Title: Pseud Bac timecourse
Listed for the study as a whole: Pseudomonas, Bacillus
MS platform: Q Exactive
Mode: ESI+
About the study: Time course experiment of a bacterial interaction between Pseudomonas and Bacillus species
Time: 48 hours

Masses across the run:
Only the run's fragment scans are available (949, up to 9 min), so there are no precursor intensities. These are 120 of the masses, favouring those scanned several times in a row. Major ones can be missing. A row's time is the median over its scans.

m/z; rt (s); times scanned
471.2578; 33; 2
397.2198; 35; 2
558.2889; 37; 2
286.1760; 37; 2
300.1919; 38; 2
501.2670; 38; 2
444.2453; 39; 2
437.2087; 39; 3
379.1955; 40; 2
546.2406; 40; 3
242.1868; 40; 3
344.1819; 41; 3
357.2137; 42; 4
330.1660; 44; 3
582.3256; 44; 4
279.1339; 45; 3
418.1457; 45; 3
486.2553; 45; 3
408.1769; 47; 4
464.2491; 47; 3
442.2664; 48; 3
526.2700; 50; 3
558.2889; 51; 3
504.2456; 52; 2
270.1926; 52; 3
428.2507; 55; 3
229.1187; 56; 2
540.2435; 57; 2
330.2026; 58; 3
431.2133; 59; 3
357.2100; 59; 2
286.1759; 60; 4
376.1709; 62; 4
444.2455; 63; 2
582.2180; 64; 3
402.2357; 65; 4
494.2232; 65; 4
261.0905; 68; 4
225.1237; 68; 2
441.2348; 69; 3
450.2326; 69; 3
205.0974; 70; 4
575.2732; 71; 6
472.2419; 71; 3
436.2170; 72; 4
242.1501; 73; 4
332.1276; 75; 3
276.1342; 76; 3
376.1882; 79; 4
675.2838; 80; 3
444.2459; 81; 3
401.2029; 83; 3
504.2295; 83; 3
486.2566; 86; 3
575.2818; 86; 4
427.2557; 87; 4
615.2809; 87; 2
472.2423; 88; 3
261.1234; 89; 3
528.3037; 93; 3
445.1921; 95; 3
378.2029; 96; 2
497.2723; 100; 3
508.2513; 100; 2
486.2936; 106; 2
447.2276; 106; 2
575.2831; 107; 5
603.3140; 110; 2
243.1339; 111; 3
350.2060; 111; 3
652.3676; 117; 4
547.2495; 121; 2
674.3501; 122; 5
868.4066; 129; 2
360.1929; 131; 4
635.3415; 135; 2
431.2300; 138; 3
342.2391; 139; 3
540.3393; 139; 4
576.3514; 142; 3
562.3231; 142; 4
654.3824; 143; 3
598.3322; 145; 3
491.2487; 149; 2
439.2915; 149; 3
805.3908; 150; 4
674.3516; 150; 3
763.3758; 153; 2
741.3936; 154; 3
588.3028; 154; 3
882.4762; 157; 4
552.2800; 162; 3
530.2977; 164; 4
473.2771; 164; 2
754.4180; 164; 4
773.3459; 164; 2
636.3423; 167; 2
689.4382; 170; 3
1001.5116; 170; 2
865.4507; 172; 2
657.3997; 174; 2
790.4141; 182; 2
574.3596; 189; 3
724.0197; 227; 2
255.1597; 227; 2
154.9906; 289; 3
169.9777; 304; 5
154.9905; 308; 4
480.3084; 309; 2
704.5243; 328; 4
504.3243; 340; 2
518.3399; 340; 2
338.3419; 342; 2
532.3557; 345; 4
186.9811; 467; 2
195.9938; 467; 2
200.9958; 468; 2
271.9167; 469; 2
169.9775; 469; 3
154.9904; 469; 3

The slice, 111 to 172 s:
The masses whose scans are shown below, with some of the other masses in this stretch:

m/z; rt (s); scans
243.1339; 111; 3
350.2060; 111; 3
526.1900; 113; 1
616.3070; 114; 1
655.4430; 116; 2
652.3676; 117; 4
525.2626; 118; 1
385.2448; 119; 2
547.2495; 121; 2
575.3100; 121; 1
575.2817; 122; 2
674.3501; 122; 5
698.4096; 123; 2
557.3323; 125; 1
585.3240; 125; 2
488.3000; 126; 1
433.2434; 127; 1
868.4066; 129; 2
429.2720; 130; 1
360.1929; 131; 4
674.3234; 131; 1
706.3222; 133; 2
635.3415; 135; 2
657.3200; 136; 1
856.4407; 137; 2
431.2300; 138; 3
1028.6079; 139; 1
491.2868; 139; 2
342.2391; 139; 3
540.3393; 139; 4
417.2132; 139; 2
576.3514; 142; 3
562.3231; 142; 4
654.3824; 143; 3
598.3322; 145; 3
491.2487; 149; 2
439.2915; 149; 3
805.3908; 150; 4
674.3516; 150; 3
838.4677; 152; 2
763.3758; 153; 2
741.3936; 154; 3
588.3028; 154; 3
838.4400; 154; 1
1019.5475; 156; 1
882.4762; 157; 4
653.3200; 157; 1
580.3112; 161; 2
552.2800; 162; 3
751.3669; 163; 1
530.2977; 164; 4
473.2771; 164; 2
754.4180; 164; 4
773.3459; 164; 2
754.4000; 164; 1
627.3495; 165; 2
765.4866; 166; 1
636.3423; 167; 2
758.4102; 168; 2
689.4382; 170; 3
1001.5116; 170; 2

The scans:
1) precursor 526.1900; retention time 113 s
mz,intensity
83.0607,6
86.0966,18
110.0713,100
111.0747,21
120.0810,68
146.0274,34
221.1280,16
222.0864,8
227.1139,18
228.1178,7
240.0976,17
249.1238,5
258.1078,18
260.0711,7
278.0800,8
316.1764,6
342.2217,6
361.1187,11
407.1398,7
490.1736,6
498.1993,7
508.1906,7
Small ions: 120.0810 C8H10N+, 110.0713 C5H8N3+, 86.0966 C5H12N+, 83.0607 C4H7N2+. Often a marker: 120.0810 (phenylalanine immonium), 110.0713 (histidine immonium), 86.0966 (leucine or isoleucine immonium); isomers are possible.

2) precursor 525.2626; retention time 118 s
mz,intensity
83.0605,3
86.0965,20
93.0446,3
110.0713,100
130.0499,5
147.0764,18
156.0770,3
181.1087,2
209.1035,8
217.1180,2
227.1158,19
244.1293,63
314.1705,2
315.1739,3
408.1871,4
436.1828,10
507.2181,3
Small ions: 147.0764 C5H11N2O3+, 110.0713 C5H8N3+, 86.0965 C5H12N+. Often a marker: 110.0713 (histidine immonium), 86.0965 (leucine or isoleucine immonium); isomers are possible.

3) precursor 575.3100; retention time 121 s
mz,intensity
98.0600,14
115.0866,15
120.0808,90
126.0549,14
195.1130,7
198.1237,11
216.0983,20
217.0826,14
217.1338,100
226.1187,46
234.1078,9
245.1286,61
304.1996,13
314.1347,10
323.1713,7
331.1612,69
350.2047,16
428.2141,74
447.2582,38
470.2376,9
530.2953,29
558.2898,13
Small ions: 120.0808 C8H10N+, 115.0866 C5H11N2O+. Often a marker: 120.0808 (phenylalanine immonium); isomers are possible.

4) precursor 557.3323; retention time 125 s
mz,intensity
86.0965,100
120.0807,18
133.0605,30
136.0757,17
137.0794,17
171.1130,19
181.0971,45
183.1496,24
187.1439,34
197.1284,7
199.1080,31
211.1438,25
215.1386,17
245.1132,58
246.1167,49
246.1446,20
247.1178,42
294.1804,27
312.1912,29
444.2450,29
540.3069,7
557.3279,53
Ion C25H45N6O8+, likely [M+H]+ of C25H44N6O8; structure open. A better scan would help confirm this.
Peaks: m/z 557.3279 precursor; m/z 444.2450 C19H34N5O7+; m/z 312.1912 C15H26N3O4+; m/z 294.1804 C15H24N3O3+; m/z 246.1446 C10H20N3O4+; m/z 245.1132 C10H17N2O5+; m/z 215.1386 C10H19N2O3+; m/z 211.1438 C11H19N2O2+; m/z 199.1080 C9H15N2O3+; m/z 197.1284 C10H17N2O2+; m/z 187.1439 C9H19N2O2+; m/z 183.1496 C10H19N2O+; m/z 181.0971 C9H13N2O2+; m/z 171.1130 C8H15N2O2+; m/z 136.0757 C8H10NO+; m/z 133.0605 C4H9N2O3+; m/z 120.0807 C8H10N+; m/z 86.0965 C5H12N+

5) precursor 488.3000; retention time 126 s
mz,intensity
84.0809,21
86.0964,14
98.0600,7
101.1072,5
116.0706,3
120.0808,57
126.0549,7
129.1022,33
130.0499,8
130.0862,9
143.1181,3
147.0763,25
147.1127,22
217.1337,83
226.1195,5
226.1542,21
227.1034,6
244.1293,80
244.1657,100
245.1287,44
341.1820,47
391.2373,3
Small ions: 147.1127 C6H15N2O2+, 147.0763 C5H11N2O3+, 130.0499 C5H8NO3+, 120.0808 C8H10N+, 101.1072 C5H13N2+, 86.0964 C5H12N+, 84.0809 C5H10N+. Often a marker: 120.0808 (phenylalanine immonium), 84.0809 (lysine or pipecolate immonium); isomers are possible.

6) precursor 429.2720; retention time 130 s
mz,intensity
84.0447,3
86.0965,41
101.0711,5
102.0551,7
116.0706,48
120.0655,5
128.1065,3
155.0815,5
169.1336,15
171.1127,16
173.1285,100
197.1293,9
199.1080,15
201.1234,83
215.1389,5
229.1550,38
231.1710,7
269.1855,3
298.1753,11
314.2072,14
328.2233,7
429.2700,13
Ion C20H37N4O6+, likely [M+H]+ of C20H36N4O6; structure open.
Peaks: m/z 429.2700 precursor; m/z 328.2233 C16H30N3O4+; m/z 314.2072 C15H28N3O4+; m/z 298.1753 C14H24N3O4+; m/z 231.1710 C11H23N2O3+; m/z 229.1550 C11H21N2O3+; m/z 215.1389 C10H19N2O3+; m/z 201.1234 C9H17N2O3+; m/z 199.1080 C9H15N2O3+; m/z 197.1293 C10H17N2O2+; m/z 173.1285 C8H17N2O2+; m/z 171.1127 C8H15N2O2+; m/z 169.1336 C9H17N2O+; m/z 155.0815 C7H11N2O2+; m/z 120.0655 C4H10NO3+; m/z 116.0706 C5H10NO2+; m/z 102.0551 C4H8NO2+; m/z 101.0711 C4H9N2O+; m/z 86.0965 C5H12N+

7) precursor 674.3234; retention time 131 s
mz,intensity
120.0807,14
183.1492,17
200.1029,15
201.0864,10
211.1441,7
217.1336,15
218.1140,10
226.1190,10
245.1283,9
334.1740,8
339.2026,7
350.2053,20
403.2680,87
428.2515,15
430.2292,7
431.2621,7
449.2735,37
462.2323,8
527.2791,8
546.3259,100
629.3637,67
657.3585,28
Small ions: 120.0807 C8H10N+.

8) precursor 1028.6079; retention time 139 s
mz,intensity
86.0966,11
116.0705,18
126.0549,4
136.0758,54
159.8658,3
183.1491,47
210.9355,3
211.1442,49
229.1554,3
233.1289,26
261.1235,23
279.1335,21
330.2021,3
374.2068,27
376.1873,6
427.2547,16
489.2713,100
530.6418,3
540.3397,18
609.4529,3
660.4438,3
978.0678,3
Small ions: 136.0758 C8H10NO+, 116.0705 C5H10NO2+, 86.0966 C5H12N+. Often a marker: 136.0758 (tyrosine immonium); isomers are possible.

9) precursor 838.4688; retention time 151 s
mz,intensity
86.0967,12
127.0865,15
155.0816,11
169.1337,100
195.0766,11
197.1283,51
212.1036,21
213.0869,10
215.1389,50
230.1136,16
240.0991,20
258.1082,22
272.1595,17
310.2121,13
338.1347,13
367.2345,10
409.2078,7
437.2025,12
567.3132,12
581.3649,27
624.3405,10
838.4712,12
Tentatively CC(C)CC(NC(=O)C(NC(=O)C1CCCN1C(=O)C(CCC(=O)O)NC(=O)C(N)CCC(N)=O)C(C)C)C(=O)NCC(=O)N1CCCC1C(=O)NC(C(=O)O)C(C)C or a related isomer (C38H63N9O12, [M+H]+).
Ranked candidates for C38H63N9O12 [M+H]+: CC(C)CC(NC(=O)C(NC(=O)C1CCCN1C(=O)C(CCC(=O)O)NC(=O)C(N)CCC(N)=O)C(C)C)C(=O)NCC(=O)N1CCCC1C(=O)NC(C(=O)O)C(C)C 38%; something else 62%
Peaks: m/z 838.4712 precursor; m/z 310.2121 C16H28N3O3+; m/z 258.1082 C10H16N3O5+; m/z 230.1136 C9H16N3O4+; m/z 215.1389 C10H19N2O3+; m/z 213.0869 C9H13N2O4+; m/z 212.1036 C9H14N3O3+; m/z 197.1283 C10H17N2O2+; m/z 195.0766 C9H11N2O3+; m/z 169.1337 C9H17N2O+; m/z 155.0816 C7H11N2O2+; m/z 127.0865 C6H11N2O+; m/z 86.0967 C5H12N+

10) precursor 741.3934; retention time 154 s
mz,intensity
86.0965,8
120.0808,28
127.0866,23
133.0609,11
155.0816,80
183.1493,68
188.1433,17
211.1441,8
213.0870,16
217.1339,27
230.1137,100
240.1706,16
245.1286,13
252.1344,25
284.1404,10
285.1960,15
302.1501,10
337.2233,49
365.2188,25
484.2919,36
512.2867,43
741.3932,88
Ion C36H53N8O9+, likely [M+H]+ of C36H52N8O9; structure open.
Ranked candidates for C36H52N8O9 [M+H]+: CCC(C)C(NC(=O)C1CCCN1C(=O)CNC(=O)C1CCCN1C(=O)C(N)Cc1ccccc1)C(=O)N1CCCC1C(=O)NC(CC(N)=O)C(=O)O 47%; something else 53%
Peaks: m/z 741.3932 precursor; m/z 302.1501 C16H20N3O3+; m/z 285.1960 C18H25N2O+; m/z 284.1404 C16H18N3O2+; m/z 252.1344 C12H18N3O3+; m/z 245.1286 C14H17N2O2+; m/z 240.1706 C12H22N3O2+; m/z 230.1137 C9H16N3O4+; m/z 217.1339 C13H17N2O+; m/z 213.0870 C9H13N2O4+; m/z 211.1441 C11H19N2O2+; m/z 188.1433 C13H18N+; m/z 183.1493 C10H19N2O+; m/z 155.0816 C7H11N2O2+; m/z 133.0609 C4H9N2O3+; m/z 127.0866 C6H11N2O+; m/z 120.0808 C8H10N+; m/z 86.0965 C5H12N+

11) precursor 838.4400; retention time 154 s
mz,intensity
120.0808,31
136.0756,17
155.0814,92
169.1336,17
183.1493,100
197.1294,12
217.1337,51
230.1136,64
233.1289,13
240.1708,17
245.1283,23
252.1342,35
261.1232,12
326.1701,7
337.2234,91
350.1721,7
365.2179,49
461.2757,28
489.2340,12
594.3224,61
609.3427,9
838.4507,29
Small ions: 120.0808 C8H10N+. Often a marker: 120.0808 (phenylalanine immonium); isomers are possible.

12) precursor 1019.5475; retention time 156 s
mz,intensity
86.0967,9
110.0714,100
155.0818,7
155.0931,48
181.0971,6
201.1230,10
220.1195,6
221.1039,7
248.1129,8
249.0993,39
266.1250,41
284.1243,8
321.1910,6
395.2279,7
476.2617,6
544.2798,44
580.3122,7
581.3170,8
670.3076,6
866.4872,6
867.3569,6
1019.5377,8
Small ions: 155.0818 C7H11N2O2+, 86.0967 C5H12N+.

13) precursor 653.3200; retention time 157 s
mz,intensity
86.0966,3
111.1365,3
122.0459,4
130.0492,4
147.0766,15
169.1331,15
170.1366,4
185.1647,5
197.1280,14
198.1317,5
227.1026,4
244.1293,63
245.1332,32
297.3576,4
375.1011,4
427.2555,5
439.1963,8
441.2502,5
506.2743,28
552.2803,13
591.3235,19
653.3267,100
Small ions: 147.0766 C5H11N2O3+, 130.0492 C5H8NO3+, 86.0966 C5H12N+.

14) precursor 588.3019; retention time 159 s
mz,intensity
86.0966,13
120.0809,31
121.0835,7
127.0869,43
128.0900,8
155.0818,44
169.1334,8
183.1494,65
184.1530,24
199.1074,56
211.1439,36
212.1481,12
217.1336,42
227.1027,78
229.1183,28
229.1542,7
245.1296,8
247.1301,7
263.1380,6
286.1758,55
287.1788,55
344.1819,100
Ion C29H42N5O8+, likely [M+H]+ of C29H41N5O8; structure open.
Peaks: m/z 344.1819 C15H26N3O6+; m/z 287.1788 C22H23+; m/z 286.1758 C13H24N3O4+; m/z 247.1301 C10H19N2O5+; m/z 245.1296 C14H17N2O2+; m/z 229.1542 C11H21N2O3+; m/z 229.1183 C10H17N2O4+; m/z 227.1027 C10H15N2O4+; m/z 217.1336 C13H17N2O+; m/z 211.1439 C11H19N2O2+; m/z 199.1074 C9H15N2O3+; m/z 183.1494 C10H19N2O+; m/z 169.1334 C9H17N2O+; m/z 155.0818 C7H11N2O2+; m/z 127.0869 C6H11N2O+; m/z 120.0809 C8H10N+; m/z 86.0966 C5H12N+

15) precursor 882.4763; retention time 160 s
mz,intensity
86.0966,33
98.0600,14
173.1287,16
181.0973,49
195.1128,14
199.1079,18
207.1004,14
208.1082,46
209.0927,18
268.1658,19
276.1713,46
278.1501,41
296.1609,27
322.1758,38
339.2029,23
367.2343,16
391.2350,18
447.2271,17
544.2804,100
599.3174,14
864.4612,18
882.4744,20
Small ions: 173.1287 C8H17N2O2+, 86.0966 C5H12N+. Often a marker: 86.0966 (leucine or isoleucine immonium); isomers are possible.

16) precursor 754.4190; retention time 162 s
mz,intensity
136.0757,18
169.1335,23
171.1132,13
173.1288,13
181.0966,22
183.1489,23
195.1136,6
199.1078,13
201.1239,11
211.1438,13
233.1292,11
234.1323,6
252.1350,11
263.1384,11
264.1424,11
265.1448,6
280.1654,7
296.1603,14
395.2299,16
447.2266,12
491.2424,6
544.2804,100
Ion C35H60N7O9S+, likely [M+H]+ of C35H59N7O9S; structure open.
Ranked candidates for C35H59N7O9S [M+H]+: CCC(C)C(NC(=O)C1CCCN1)C(=O)N1CCCC1C(=O)N1CCCC1C(=O)NC(C(=O)NC(C(=O)NC(CCSC)C(=O)O)C(C)C)C(C)O (in silico) 11%; something else 89%
Peaks: m/z 447.2266 C19H35N4O6S+; m/z 395.2299 C19H31N4O5+; m/z 280.1654 C14H22N3O3+; m/z 263.1384 C14H19N2O3+; m/z 252.1350 C12H18N3O3+; m/z 233.1292 C13H17N2O2+; m/z 211.1438 C11H19N2O2+; m/z 201.1239 C9H17N2O3+; m/z 199.1078 C9H15N2O3+; m/z 195.1136 C10H15N2O2+; m/z 183.1489 C10H19N2O+; m/z 181.0966 C9H13N2O2+; m/z 173.1288 C8H17N2O2+; m/z 171.1132 C8H15N2O2+; m/z 169.1335 C9H17N2O+; m/z 136.0757 C8H10NO+

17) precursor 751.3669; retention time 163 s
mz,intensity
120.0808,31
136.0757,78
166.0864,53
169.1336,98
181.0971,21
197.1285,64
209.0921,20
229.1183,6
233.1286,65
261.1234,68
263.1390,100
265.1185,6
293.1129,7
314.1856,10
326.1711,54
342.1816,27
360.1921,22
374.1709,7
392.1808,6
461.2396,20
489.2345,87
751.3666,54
[M+H]+ of C38H50N6O10; probably CC(C)C(NC(=O)C1CCCN1C(=O)C(N)Cc1ccc(O)cc1)C(=O)NC(CCC(=O)O)C(=O)N1CCCC1C(=O)NC(Cc1ccccc1)C(=O)O or a near isomer. Class: Carboxylic acids and derivatives.
Peaks: m/z 751.3666 precursor; m/z 489.2345 C24H33N4O7+; m/z 392.1808 C19H26N3O6+; m/z 374.1709 C19H24N3O5+; m/z 360.1921 C19H26N3O4+; m/z 342.1816 C19H24N3O3+; m/z 326.1711 C15H24N3O5+; m/z 314.1856 C18H24N3O2+; m/z 293.1129 C14H17N2O5+; m/z 263.1390 C14H19N2O3+; m/z 261.1234 C14H17N2O3+; m/z 233.1286 C13H17N2O2+; m/z 229.1183 C10H17N2O4+; m/z 209.0921 C10H13N2O3+; m/z 197.1285 C10H17N2O2+; m/z 181.0971 C9H13N2O2+; m/z 169.1336 C9H17N2O+; m/z 166.0864 C9H12NO2+; m/z 136.0757 C8H10NO+; m/z 120.0808 C8H10N+

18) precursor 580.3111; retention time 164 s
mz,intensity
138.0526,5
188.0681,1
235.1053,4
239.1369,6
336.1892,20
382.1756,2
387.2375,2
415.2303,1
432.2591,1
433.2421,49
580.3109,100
[M+Na]+ of C29H43N5O6; probably CC(C)C(N)C(=O)NC(C(=O)N1CCCC1C(=O)N1CCCC1C(=O)NC(Cc1ccccc1)C(=O)O)C(C)C or a near isomer.
Peaks: m/z 580.3109 precursor; m/z 433.2421 C20H34N4NaO5+; m/z 239.1369 C10H20N2NaO3+; m/z 235.1053 C10H16N2NaO3+; m/z 138.0526 C5H9NNaO2+

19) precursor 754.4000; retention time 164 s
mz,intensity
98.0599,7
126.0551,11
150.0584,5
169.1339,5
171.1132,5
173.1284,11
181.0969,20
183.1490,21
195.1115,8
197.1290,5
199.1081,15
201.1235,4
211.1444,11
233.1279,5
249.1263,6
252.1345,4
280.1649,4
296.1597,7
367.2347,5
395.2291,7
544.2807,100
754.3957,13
Small ions: 169.1339 C9H17N2O+, 126.0551 C6H8NO2+.

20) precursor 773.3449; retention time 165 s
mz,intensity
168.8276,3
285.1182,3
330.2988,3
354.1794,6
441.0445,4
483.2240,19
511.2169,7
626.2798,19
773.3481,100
Elutes with scan 17, and together they fit one molecule, C38H50N6O10, as [M+H]+ there and [M+Na]+ here. So this ion is probably C38H50N6NaO10+.
Ranked candidates for C38H50N6O10 [M+Na]+: CC(C)C(NC(=O)C1CCCN1C(=O)C(N)Cc1ccc(O)cc1)C(=O)NC(CCC(=O)O)C(=O)N1CCCC1C(=O)NC(Cc1ccccc1)C(=O)O 38%; CC(C)C(NC(=O)C(N)Cc1ccc(O)cc1)C(=O)N1CCCC1C(=O)NC(CCC(=O)O)C(=O)N1CCCC1C(=O)NC(Cc1ccccc1)C(=O)O 6%; something else 56%
Peaks: m/z 773.3481 precursor; m/z 354.1794 C18H25N3NaO3+

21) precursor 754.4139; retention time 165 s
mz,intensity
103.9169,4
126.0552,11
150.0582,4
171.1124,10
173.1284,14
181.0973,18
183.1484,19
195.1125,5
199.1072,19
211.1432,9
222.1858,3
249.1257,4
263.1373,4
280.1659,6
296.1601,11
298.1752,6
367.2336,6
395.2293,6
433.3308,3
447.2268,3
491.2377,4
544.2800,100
Ion C35H60N7O9S+, likely [M+H]+ of C35H59N7O9S; structure open. A better scan would help confirm this.
Peaks: m/z 296.1601 C14H22N3O4+; m/z 280.1659 C14H22N3O3+; m/z 199.1072 C9H15N2O3+; m/z 195.1125 C10H15N2O2+; m/z 183.1484 C10H19N2O+; m/z 181.0973 C9H13N2O2+; m/z 173.1284 C8H17N2O2+; m/z 171.1124 C8H15N2O2+; m/z 150.0582 C5H12NO2S+; m/z 126.0552 C6H8NO2+

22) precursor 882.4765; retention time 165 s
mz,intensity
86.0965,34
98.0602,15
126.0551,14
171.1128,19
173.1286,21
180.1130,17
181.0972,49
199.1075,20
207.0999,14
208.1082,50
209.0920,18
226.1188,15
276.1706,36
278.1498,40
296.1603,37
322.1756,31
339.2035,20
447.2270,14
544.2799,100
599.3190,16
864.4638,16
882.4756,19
Neutral losses: H2O to 864.4638. Small ions: 126.0551 C6H8NO2+, 98.0602 C5H8NO+, 86.0965 C5H12N+. Often a marker: 86.0965 (leucine or isoleucine immonium); isomers are possible.

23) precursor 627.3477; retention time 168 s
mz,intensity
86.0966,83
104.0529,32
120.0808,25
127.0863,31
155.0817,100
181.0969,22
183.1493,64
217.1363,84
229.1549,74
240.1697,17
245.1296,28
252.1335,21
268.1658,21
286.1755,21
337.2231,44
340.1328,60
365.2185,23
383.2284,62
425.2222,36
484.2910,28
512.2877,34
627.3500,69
Best ion formula, uncertain: C32H47N6O7+.
Ranked candidates for C32H46N6O7 [M+H]+: Isoleucine, L-prolyl-phenylalanyl-prolylglycyl-prolyl-, CCC(C)C(NC(=O)C1CCCN1C(=O)CNC(=O)C1CCCN1C(=O)C(Cc1ccccc1)NC(=O)C1CCCN1)C(=O)O 29%; something else 71%
Peaks: m/z 627.3500 precursor; m/z 512.2877 C27H38N5O5+; m/z 484.2910 C26H38N5O4+; m/z 383.2284 C18H31N4O5+; m/z 365.2185 C18H29N4O4+; m/z 340.1328 C23H18NO2+; m/z 286.1755 C13H24N3O4+; m/z 268.1658 C13H22N3O3+; m/z 252.1335 C12H18N3O3+; m/z 245.1296 C14H17N2O2+; m/z 229.1549 C11H21N2O3+; m/z 183.1493 C10H19N2O+; m/z 181.0969 C9H13N2O2+; m/z 155.0817 C7H11N2O2+; m/z 127.0863 C6H11N2O+; m/z 120.0808 C8H10N+; m/z 86.0966 C5H12N+

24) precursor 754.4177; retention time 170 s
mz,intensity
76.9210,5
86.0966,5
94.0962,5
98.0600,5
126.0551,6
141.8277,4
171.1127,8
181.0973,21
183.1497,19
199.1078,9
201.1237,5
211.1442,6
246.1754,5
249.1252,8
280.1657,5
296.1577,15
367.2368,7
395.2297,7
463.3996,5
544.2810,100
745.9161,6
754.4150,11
Ion C35H60N7O9S+, likely [M+H]+ of C35H59N7O9S; structure open.
Ranked candidates for C35H59N7O9S [M+H]+: CCC(C)C(NC(=O)C1CCCN1)C(=O)N1CCCC1C(=O)N1CCCC1C(=O)NC(C(=O)NC(C(=O)NC(CCSC)C(=O)O)C(C)C)C(C)O (in silico) 11%; something else 89%
Peaks: m/z 754.4150 precursor; m/z 280.1657 C14H22N3O3+; m/z 246.1754 C10H24N5S+; m/z 211.1442 C11H19N2O2+; m/z 201.1237 C9H17N2O3+; m/z 199.1078 C9H15N2O3+; m/z 183.1497 C10H19N2O+; m/z 181.0973 C9H13N2O2+; m/z 171.1127 C8H15N2O2+; m/z 126.0551 C6H8NO2+; m/z 98.0600 C5H8NO+; m/z 86.0966 C5H12N+

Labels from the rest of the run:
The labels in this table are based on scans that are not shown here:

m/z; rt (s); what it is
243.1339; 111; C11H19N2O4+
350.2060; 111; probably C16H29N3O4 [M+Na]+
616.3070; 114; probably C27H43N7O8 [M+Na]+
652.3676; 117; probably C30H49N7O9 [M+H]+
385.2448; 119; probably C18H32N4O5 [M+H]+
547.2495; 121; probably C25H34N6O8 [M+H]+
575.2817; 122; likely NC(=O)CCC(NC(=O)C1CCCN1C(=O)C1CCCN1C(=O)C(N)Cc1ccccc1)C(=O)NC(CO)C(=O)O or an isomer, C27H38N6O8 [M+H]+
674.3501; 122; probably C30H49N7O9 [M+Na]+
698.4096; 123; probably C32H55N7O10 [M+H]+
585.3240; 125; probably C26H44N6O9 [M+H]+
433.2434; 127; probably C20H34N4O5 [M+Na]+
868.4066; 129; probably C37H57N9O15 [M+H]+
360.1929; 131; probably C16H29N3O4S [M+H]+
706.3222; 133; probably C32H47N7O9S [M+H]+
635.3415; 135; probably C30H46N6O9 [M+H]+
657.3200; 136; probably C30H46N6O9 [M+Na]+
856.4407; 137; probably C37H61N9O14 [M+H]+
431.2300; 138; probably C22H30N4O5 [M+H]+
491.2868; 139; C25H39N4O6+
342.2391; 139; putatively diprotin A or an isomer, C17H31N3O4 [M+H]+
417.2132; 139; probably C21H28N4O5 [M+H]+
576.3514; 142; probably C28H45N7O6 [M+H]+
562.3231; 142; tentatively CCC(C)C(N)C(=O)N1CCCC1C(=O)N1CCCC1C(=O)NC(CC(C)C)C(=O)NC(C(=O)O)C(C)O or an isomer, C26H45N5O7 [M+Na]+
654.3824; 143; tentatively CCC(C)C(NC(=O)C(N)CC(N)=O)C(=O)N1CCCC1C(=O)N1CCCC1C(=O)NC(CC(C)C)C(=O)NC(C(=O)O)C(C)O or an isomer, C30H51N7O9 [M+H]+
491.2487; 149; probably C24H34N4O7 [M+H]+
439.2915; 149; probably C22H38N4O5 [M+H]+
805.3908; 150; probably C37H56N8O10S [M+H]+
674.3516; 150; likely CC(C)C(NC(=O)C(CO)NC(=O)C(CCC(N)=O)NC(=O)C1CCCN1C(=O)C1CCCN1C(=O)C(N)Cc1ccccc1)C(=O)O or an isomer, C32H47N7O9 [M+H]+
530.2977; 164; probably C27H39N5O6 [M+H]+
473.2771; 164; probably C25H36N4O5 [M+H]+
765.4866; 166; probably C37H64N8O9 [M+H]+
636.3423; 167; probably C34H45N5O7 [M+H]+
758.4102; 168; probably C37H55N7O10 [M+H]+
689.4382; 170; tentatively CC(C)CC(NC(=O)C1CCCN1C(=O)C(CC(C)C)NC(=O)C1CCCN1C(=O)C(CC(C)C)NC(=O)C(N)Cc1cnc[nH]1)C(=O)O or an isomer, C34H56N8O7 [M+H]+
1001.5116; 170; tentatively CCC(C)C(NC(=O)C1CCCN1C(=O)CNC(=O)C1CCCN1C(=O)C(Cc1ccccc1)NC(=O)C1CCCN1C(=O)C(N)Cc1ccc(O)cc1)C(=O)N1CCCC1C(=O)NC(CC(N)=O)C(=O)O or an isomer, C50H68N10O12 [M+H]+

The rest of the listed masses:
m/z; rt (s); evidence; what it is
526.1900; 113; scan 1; unlabelled
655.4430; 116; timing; probably [2M+H]+ of the molecule that gives 350.2060 (C16H29N3O4)
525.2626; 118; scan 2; unlabelled
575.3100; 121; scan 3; unlabelled
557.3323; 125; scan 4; probably C25H44N6O8 [M+H]+
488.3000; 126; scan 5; unlabelled
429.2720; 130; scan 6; probably C20H36N4O6 [M+H]+
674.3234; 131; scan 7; unlabelled
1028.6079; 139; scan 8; unlabelled
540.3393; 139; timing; probably [M+H]+ of the molecule that gives 562.3231 (C26H45N5O7)
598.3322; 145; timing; probably [M+Na]+ of the molecule that gives 576.3514 (C28H45N7O6)
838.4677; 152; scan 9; tentatively CC(C)CC(NC(=O)C(NC(=O)C1CCCN1C(=O)C(CCC(=O)O)NC(=O)C(N)CCC(N)=O)C(C)C)C(=O)NCC(=O)N1CCCC1C(=O)NC(C(=O)O)C(C)C or an isomer, C38H63N9O12 [M+H]+
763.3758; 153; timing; probably [M+Na]+ of the molecule that gives 741.3936 (C36H52N8O9)
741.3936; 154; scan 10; probably C36H52N8O9 [M+H]+
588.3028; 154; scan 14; probably C29H41N5O8 [M+H]+
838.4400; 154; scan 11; unlabelled
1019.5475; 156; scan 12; unlabelled
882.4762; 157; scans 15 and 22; unlabelled
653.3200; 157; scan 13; unlabelled
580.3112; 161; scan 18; likely CC(C)C(N)C(=O)NC(C(=O)N1CCCC1C(=O)N1CCCC1C(=O)NC(Cc1ccccc1)C(=O)O)C(C)C or an isomer, C29H43N5O6 [M+Na]+
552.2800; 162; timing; probably [M+Na]+ of the molecule that gives 530.2977 (C27H39N5O6)
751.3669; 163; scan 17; likely CC(C)C(NC(=O)C1CCCN1C(=O)C(N)Cc1ccc(O)cc1)C(=O)NC(CCC(=O)O)C(=O)N1CCCC1C(=O)NC(Cc1ccccc1)C(=O)O or an isomer, C38H50N6O10 [M+H]+
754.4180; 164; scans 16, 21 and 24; probably C35H59N7O9S [M+H]+
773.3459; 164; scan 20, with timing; probably [M+Na]+ of the molecule that gives 751.3669 (C38H50N6O10)
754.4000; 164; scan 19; unlabelled
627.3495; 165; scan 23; tentatively C32H47N6O7+

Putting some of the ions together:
- At 111 s, 2 masses probably come from one molecule, C16H29N3O4: 350.2060 [M+Na]+ and 655.4430 [2M+H]+.
- At 142 s, 2 masses probably come from one molecule, C28H45N7O6: 576.3514 [M+H]+ and 598.3322 [M+Na]+.
- At 142 s, 2 masses probably come from one molecule, tentatively CCC(C)C(N)C(=O)N1CCCC1C(=O)N1CCCC1C(=O)NC(CC(C)C)C(=O)NC(C(=O)O)C(C)O or an isomer (C26H45N5O7): 562.3231 [M+Na]+ and 540.3393 [M+H]+.
- At 154 s, 2 masses probably come from one molecule, C36H52N8O9: 741.3936 [M+H]+ and 763.3758 [M+Na]+.
- At 163 s, 2 masses probably come from one molecule, likely CC(C)C(NC(=O)C1CCCN1C(=O)C(N)Cc1ccc(O)cc1)C(=O)NC(CCC(=O)O)C(=O)N1CCCC1C(=O)NC(Cc1ccccc1)C(=O)O or an isomer (C38H50N6O10): 751.3669 [M+H]+ and 773.3459 [M+Na]+.
- At 164 s, 2 masses probably come from one molecule, C27H39N5O6: 530.2977 [M+H]+ and 552.2800 [M+Na]+.